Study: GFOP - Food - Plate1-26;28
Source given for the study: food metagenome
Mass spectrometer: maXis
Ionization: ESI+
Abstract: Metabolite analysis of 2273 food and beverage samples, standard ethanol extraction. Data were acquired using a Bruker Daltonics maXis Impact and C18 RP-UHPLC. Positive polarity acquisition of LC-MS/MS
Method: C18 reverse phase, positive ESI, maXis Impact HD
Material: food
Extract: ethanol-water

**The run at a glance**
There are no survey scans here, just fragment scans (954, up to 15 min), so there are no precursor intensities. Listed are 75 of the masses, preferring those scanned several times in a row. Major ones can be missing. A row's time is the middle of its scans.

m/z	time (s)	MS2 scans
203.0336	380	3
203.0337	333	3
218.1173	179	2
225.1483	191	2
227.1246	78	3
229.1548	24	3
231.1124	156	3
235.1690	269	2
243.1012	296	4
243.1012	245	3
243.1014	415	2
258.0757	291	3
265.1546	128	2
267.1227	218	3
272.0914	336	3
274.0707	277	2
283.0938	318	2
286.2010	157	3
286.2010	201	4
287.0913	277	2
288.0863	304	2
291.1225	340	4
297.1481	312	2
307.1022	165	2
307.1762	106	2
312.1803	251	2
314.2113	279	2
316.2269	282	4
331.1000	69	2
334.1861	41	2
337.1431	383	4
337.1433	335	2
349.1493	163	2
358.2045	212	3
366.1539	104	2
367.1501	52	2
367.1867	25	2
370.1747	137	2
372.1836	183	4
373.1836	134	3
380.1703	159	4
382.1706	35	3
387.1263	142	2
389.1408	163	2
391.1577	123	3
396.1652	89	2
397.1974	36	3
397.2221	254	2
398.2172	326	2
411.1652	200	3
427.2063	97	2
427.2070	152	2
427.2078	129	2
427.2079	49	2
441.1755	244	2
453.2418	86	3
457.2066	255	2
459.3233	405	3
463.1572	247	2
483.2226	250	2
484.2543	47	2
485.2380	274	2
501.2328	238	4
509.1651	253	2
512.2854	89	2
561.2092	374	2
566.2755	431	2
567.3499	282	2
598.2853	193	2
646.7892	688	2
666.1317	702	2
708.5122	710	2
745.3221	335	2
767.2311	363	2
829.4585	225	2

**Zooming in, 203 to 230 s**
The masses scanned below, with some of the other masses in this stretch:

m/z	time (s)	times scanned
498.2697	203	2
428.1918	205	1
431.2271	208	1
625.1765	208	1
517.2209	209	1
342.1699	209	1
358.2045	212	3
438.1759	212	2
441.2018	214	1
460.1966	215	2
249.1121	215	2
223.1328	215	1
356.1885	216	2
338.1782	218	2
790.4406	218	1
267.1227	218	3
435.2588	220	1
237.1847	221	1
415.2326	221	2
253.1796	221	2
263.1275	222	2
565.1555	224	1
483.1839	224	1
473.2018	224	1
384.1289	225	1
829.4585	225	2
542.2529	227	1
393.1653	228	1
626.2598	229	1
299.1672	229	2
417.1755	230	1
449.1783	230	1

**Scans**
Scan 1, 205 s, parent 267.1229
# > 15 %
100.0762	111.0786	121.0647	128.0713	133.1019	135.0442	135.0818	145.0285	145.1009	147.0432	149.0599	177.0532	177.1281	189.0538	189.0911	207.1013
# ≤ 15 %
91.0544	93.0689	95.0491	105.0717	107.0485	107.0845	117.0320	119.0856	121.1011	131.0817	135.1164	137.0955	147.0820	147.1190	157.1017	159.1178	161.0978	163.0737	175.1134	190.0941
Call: Tentative composition C14H19O5+.
Annotated peaks: 91.0544 = C7H7+ | 93.0689 = C7H9+ | 95.0491 = C6H7O+ | 107.0485 = C7H7O+ | 107.0845 = C8H11+ | 119.0856 = C9H11+ | 121.0647 = C8H9O+ | 121.1011 = C9H13+ | 133.1019 = C10H13+ | 135.0442 = C8H7O2+ | 135.1164 = C10H15+ | 137.0955 = C9H13O+ | 145.0285 = C9H5O2+ | 145.1009 = C11H13+ | 147.0432 = C9H7O2+ | 149.0599 = C9H9O2+ | 157.1017 = C12H13+ | 177.1281 = C12H17O+ | 189.0538 = C11H9O3+ | 189.0911 = C12H13O2+ | 207.1013 = C12H15O3+

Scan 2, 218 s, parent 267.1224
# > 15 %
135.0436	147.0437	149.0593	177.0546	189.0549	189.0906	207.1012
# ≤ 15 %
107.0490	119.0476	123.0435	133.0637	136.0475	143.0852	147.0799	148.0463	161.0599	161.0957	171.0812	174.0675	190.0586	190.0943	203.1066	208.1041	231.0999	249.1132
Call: The ion is C14H19O5+. Class: Coumarans.
Annotated peaks: 123.0435 = C7H7O2+ | 135.0436 = C8H7O2+ | 147.0437 = C9H7O2+ | 147.0799 = C10H11O+ | 149.0593 = C9H9O2+ | 161.0599 = C10H9O2+ | 161.0957 = C11H13O+ | 171.0812 = C12H11O+ | 177.0546 = C10H9O3+ | 189.0549 = C11H9O3+ | 189.0906 = C12H13O2+ | 207.1012 = C12H15O3+

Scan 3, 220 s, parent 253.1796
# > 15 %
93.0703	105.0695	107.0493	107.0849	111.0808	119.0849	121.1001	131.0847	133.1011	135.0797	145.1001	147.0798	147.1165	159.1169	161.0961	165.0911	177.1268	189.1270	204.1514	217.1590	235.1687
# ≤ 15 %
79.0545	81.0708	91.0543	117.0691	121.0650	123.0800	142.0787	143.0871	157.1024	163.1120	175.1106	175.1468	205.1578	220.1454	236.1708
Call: The ion is C15H25O3+.
Annotated peaks: 79.0545 = C6H7+ | 91.0543 = C7H7+ | 93.0703 = C7H9+ | 105.0695 = C8H9+ | 107.0493 = C7H7O+ | 107.0849 = C8H11+ | 111.0808 = C7H11O+ | 117.0691 = C9H9+ | 119.0849 = C9H11+ | 121.0650 = C8H9O+ | 121.1001 = C9H13+ | 123.0800 = C8H11O+ | 131.0847 = C10H11+ | 133.1011 = C10H13+ | 135.0797 = C9H11O+ | 147.1165 = C11H15+ | 159.1169 = C12H15+ | 163.1120 = C11H15O+ | 165.0911 = C10H13O2+ | 175.1106 = C12H15O+ | 177.1268 = C12H17O+ | 189.1270 = C13H17O+ | 204.1514 = C14H20O+• | 205.1578 = C14H21O+ | 217.1590 = C15H21O+ | 220.1454 = C14H20O2+• | 235.1687 = C15H23O2+

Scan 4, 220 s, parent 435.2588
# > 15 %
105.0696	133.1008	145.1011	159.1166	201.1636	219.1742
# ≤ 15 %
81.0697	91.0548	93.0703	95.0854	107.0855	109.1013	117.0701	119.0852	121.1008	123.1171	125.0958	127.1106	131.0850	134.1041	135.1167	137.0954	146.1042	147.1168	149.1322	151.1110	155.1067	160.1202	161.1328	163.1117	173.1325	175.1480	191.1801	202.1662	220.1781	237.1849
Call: Ion C21H39O9+, likely [M+H]+ of C21H38O9; structure open.
Annotated peaks: 91.0548 = C7H7+ | 93.0703 = C7H9+ | 95.0854 = C7H11+ | 105.0696 = C8H9+ | 107.0855 = C8H11+ | 109.1013 = C8H13+ | 117.0701 = C9H9+ | 119.0852 = C9H11+ | 121.1008 = C9H13+ | 125.0958 = C8H13O+ | 131.0850 = C10H11+ | 133.1008 = C10H13+ | 135.1167 = C10H15+ | 145.1011 = C11H13+ | 147.1168 = C11H15+ | 151.1110 = C10H15O+ | 159.1166 = C12H15+ | 161.1328 = C12H17+ | 173.1325 = C13H17+ | 201.1636 = C15H21+ | 219.1742 = C15H23O+ | 237.1849 = C15H25O2+

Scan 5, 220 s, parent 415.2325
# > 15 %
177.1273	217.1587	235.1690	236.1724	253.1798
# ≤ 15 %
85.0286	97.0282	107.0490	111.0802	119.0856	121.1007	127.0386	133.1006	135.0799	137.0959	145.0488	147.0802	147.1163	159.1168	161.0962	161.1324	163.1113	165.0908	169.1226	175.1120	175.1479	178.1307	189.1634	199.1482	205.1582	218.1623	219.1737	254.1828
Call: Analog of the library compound (CC(=O)CCC1=C(C)C(OC2OC(CO)C(O)C(O)C2O)C(O)CC1(C)C); mass difference +26.0157, +C2H2. Likely C21H34O8, observed as [M+H]+. The scaffold is a hypothesis.
Annotated peaks: 85.0286 = C4H5O2+ | 97.0282 = C5H5O2+ | 111.0802 = C7H11O+ | 119.0856 = C9H11+ | 121.1007 = C9H13+ | 127.0386 = C6H7O3+ | 133.1006 = C10H13+ | 135.0799 = C9H11O+ | 137.0959 = C9H13O+ | 147.0802 = C10H11O+ | 147.1163 = C11H15+ | 159.1168 = C12H15+ | 161.0962 = C11H13O+ | 161.1324 = C12H17+ | 163.1113 = C11H15O+ | 165.0908 = C10H13O2+ | 175.1120 = C12H15O+ | 175.1479 = C13H19+ | 177.1273 = C12H17O+ | 189.1634 = C14H21+ | 199.1482 = C15H19+ | 217.1587 = C15H21O+ | 235.1690 = C15H23O2+ | 253.1798 = C15H25O3+

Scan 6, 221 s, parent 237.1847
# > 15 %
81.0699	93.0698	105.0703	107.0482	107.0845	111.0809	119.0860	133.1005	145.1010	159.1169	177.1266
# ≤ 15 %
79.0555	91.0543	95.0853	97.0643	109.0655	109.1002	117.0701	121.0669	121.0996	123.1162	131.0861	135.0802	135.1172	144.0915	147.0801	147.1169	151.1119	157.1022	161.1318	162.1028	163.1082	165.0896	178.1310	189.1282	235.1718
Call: Ion C15H25O2+, likely [M+H]+ of C15H24O2; structure open.
Annotated peaks: 81.0699 = C6H9+ | 91.0543 = C7H7+ | 93.0698 = C7H9+ | 95.0853 = C7H11+ | 97.0643 = C6H9O+ | 105.0703 = C8H9+ | 107.0482 = C7H7O+ | 107.0845 = C8H11+ | 109.0655 = C7H9O+ | 109.1002 = C8H13+ | 111.0809 = C7H11O+ | 117.0701 = C9H9+ | 119.0860 = C9H11+ | 123.1162 = C9H15+ | 133.1005 = C10H13+ | 135.0802 = C9H11O+ | 135.1172 = C10H15+ | 147.1169 = C11H15+ | 151.1119 = C10H15O+ | 159.1169 = C12H15+ | 161.1318 = C12H17+ | 177.1266 = C12H17O+

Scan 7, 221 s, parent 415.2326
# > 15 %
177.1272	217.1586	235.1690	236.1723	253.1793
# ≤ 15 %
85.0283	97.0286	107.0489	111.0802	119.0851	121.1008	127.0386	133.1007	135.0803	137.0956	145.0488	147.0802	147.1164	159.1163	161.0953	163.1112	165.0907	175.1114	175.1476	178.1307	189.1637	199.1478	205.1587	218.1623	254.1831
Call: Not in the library, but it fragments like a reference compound (CC(=O)CCC1=C(C)C(OC2OC(CO)C(O)C(O)C2O)C(O)CC1(C)C) offset by +26.0157 = +C2H2. Likely C21H34O8, observed as [M+H]+. Treat the relationship as a lead only.
Annotated peaks: 85.0283 = C4H5O2+ | 97.0286 = C5H5O2+ | 111.0802 = C7H11O+ | 119.0851 = C9H11+ | 121.1008 = C9H13+ | 127.0386 = C6H7O3+ | 133.1007 = C10H13+ | 135.0803 = C9H11O+ | 137.0956 = C9H13O+ | 147.0802 = C10H11O+ | 147.1164 = C11H15+ | 159.1163 = C12H15+ | 161.0953 = C11H13O+ | 163.1112 = C11H15O+ | 165.0907 = C10H13O2+ | 175.1114 = C12H15O+ | 175.1476 = C13H19+ | 177.1272 = C12H17O+ | 189.1637 = C14H21+ | 199.1478 = C15H19+ | 217.1586 = C15H21O+ | 235.1690 = C15H23O2+ | 253.1793 = C15H25O3+

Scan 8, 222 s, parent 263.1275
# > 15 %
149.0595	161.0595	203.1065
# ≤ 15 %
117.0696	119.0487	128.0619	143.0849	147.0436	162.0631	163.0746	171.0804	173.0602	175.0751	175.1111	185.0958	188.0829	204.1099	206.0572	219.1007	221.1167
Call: The ion is C15H19O4+.
Annotated peaks: 143.0849 = C11H11+ | 147.0436 = C9H7O2+ | 149.0595 = C9H9O2+ | 161.0595 = C10H9O2+ | 171.0804 = C12H11O+ | 173.0602 = C11H9O2+ | 203.1065 = C13H15O2+

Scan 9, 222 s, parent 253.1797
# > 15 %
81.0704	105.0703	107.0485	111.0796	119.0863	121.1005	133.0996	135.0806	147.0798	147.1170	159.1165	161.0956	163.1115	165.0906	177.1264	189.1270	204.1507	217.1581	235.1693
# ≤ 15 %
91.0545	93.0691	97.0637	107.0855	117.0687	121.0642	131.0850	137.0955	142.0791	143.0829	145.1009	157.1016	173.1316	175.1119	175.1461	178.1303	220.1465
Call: The ion is C15H25O3+.
Annotated peaks: 81.0704 = C6H9+ | 91.0545 = C7H7+ | 93.0691 = C7H9+ | 97.0637 = C6H9O+ | 105.0703 = C8H9+ | 107.0485 = C7H7O+ | 107.0855 = C8H11+ | 111.0796 = C7H11O+ | 119.0863 = C9H11+ | 121.0642 = C8H9O+ | 121.1005 = C9H13+ | 131.0850 = C10H11+ | 135.0806 = C9H11O+ | 137.0955 = C9H13O+ | 147.1170 = C11H15+ | 157.1016 = C12H13+ | 159.1165 = C12H15+ | 163.1115 = C11H15O+ | 165.0906 = C10H13O2+ | 173.1316 = C13H17+ | 175.1119 = C12H15O+ | 177.1264 = C12H17O+ | 189.1270 = C13H17O+ | 204.1507 = C14H20O+• | 217.1581 = C15H21O+ | 235.1693 = C15H23O2+

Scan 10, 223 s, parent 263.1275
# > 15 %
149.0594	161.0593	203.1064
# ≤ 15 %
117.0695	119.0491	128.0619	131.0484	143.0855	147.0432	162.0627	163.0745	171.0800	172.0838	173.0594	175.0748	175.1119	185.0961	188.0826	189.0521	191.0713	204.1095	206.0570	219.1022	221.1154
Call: The ion is C15H19O4+.
Annotated peaks: 143.0855 = C11H11+ | 147.0432 = C9H7O2+ | 149.0594 = C9H9O2+ | 161.0593 = C10H9O2+ | 171.0800 = C12H11O+ | 173.0594 = C11H9O2+ | 175.0748 = C11H11O2+ | 203.1064 = C13H15O2+ | 219.1022 = C13H15O3+

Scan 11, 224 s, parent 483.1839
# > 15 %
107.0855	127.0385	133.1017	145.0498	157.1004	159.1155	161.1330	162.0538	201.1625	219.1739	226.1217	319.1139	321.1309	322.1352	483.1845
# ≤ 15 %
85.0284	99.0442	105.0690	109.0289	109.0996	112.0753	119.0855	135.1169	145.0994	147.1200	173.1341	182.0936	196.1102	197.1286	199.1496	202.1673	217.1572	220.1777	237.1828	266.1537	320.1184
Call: Tentative composition C21H32NaO11+.
Annotated peaks: 85.0284 = C4H5O2+ | 99.0442 = C5H7O2+ | 105.0690 = C8H9+ | 107.0855 = C8H11+ | 109.0289 = C6H5O2+ | 119.0855 = C9H11+ | 127.0385 = C6H7O3+ | 133.1017 = C10H13+ | 135.1169 = C10H15+ | 145.0498 = C6H9O4+ | 157.1004 = C12H13+ | 161.1330 = C12H17+ | 201.1625 = C15H21+ | 219.1739 = C15H23O+ | 237.1828 = C13H26NaO2+ | 319.1139 = C15H20NaO6+ | 321.1309 = C15H22NaO6+ | 483.1845 = C21H32NaO11+ precursor

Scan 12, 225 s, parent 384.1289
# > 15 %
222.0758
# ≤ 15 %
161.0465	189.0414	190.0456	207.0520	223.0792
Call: Ion C17H22NO9+, likely [M+H]+ of C17H21NO9; structure open.
Annotated peaks: 189.0414 = C10H7NO3+• | 222.0758 = C11H12NO4+

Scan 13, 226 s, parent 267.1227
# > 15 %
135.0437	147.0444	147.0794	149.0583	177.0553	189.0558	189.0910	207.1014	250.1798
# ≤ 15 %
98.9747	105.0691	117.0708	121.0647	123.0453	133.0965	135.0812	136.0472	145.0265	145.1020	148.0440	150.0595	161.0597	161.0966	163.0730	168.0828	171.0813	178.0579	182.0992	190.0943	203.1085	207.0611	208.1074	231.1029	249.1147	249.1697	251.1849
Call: Tentative composition C14H19O5+. The call may need more than this one scan.
Annotated peaks: 105.0691 = C8H9+ | 121.0647 = C8H9O+ | 135.0437 = C8H7O2+ | 135.0812 = C9H11O+ | 145.1020 = C11H13+ | 147.0444 = C9H7O2+ | 147.0794 = C10H11O+ | 161.0597 = C10H9O2+ | 161.0966 = C11H13O+ | 177.0553 = C10H9O3+ | 189.0910 = C12H13O2+ | 207.1014 = C12H15O3+

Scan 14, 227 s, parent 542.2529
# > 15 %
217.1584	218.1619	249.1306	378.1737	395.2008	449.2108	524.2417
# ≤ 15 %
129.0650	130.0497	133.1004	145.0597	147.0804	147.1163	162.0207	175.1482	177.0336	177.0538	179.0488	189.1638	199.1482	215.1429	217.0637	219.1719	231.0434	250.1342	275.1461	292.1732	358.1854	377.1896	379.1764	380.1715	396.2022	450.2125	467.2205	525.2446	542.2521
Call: Ion C25H40N3O8S+, likely [M+H]+ of C25H39N3O8S; structure open. Class: Carboxylic acids and derivatives.
Annotated peaks: 129.0650 = C5H9N2O2+ | 130.0497 = C5H8NO3+ | 145.0597 = C5H9N2O3+ | 147.1163 = C11H15+ | 175.1482 = C13H19+ | 177.0538 = C10H9O3+ | 189.1638 = C14H21+ | 199.1482 = C15H19+ | 215.1429 = C15H19O+ | 217.1584 = C15H21O+ | 249.1306 = C15H21OS+ | 275.1461 = C17H23OS+ | 292.1732 = C17H26NOS+ | 358.1854 = C17H28NO7+ | 377.1896 = C20H29N2O3S+ | 378.1737 = C20H28NO4S+ | 380.1715 = C19H26NO7+ | 395.2008 = C20H31N2O4S+ | 449.2108 = C23H33N2O5S+ | 467.2205 = C23H35N2O6S+ | 524.2417 = C25H38N3O7S+ | 542.2521 = C25H40N3O8S+ precursor

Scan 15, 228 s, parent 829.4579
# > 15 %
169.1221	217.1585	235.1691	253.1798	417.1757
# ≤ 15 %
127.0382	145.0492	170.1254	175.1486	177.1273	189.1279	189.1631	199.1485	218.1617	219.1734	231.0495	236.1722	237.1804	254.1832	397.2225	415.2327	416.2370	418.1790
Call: Elutes with scan 5, and together they fit one molecule, C21H34O8, as [M+H]+ there and [2M+H]+ here. The ion is then C42H69O16+.
Annotated peaks: 169.1221 = C10H17O2+ | 177.1273 = C12H17O+ | 217.1585 = C15H21O+ | 219.1734 = C15H23O+ | 235.1691 = C15H23O2+ | 253.1798 = C15H25O3+ | 415.2327 = C21H35O8+ | 417.1757 = C19H29O10+

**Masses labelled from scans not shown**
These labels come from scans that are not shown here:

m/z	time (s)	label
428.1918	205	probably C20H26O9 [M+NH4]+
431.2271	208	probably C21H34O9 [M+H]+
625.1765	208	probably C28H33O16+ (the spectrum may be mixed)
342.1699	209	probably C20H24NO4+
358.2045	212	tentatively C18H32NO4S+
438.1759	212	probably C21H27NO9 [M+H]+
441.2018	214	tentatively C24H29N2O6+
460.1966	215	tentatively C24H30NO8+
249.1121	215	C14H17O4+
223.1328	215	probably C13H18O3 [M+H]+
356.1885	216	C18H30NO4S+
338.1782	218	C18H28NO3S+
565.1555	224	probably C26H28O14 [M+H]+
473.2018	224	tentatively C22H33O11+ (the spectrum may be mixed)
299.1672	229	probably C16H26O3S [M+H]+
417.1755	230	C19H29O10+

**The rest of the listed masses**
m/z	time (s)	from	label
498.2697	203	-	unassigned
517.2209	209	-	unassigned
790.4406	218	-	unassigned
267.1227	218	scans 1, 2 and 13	tentatively C14H19O5+
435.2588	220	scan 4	probably C21H38O9 [M+H]+
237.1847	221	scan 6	probably C15H24O2 [M+H]+
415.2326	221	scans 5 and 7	probably C21H34O8 [M+H]+
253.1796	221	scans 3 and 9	C15H25O3+
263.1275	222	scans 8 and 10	C15H19O4+
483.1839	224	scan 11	tentatively C21H32NaO11+
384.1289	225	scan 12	probably C17H21NO9 [M+H]+
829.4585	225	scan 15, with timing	probably [2M+H]+ of the molecule that gives 415.2326 (C21H34O8)
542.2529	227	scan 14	probably C25H39N3O8S [M+H]+
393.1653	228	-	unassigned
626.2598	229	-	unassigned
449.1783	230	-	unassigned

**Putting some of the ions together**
- At 221 s, 2 masses probably come from one molecule, C21H34O8: 415.2326 [M+H]+ and 829.4585 [2M+H]+.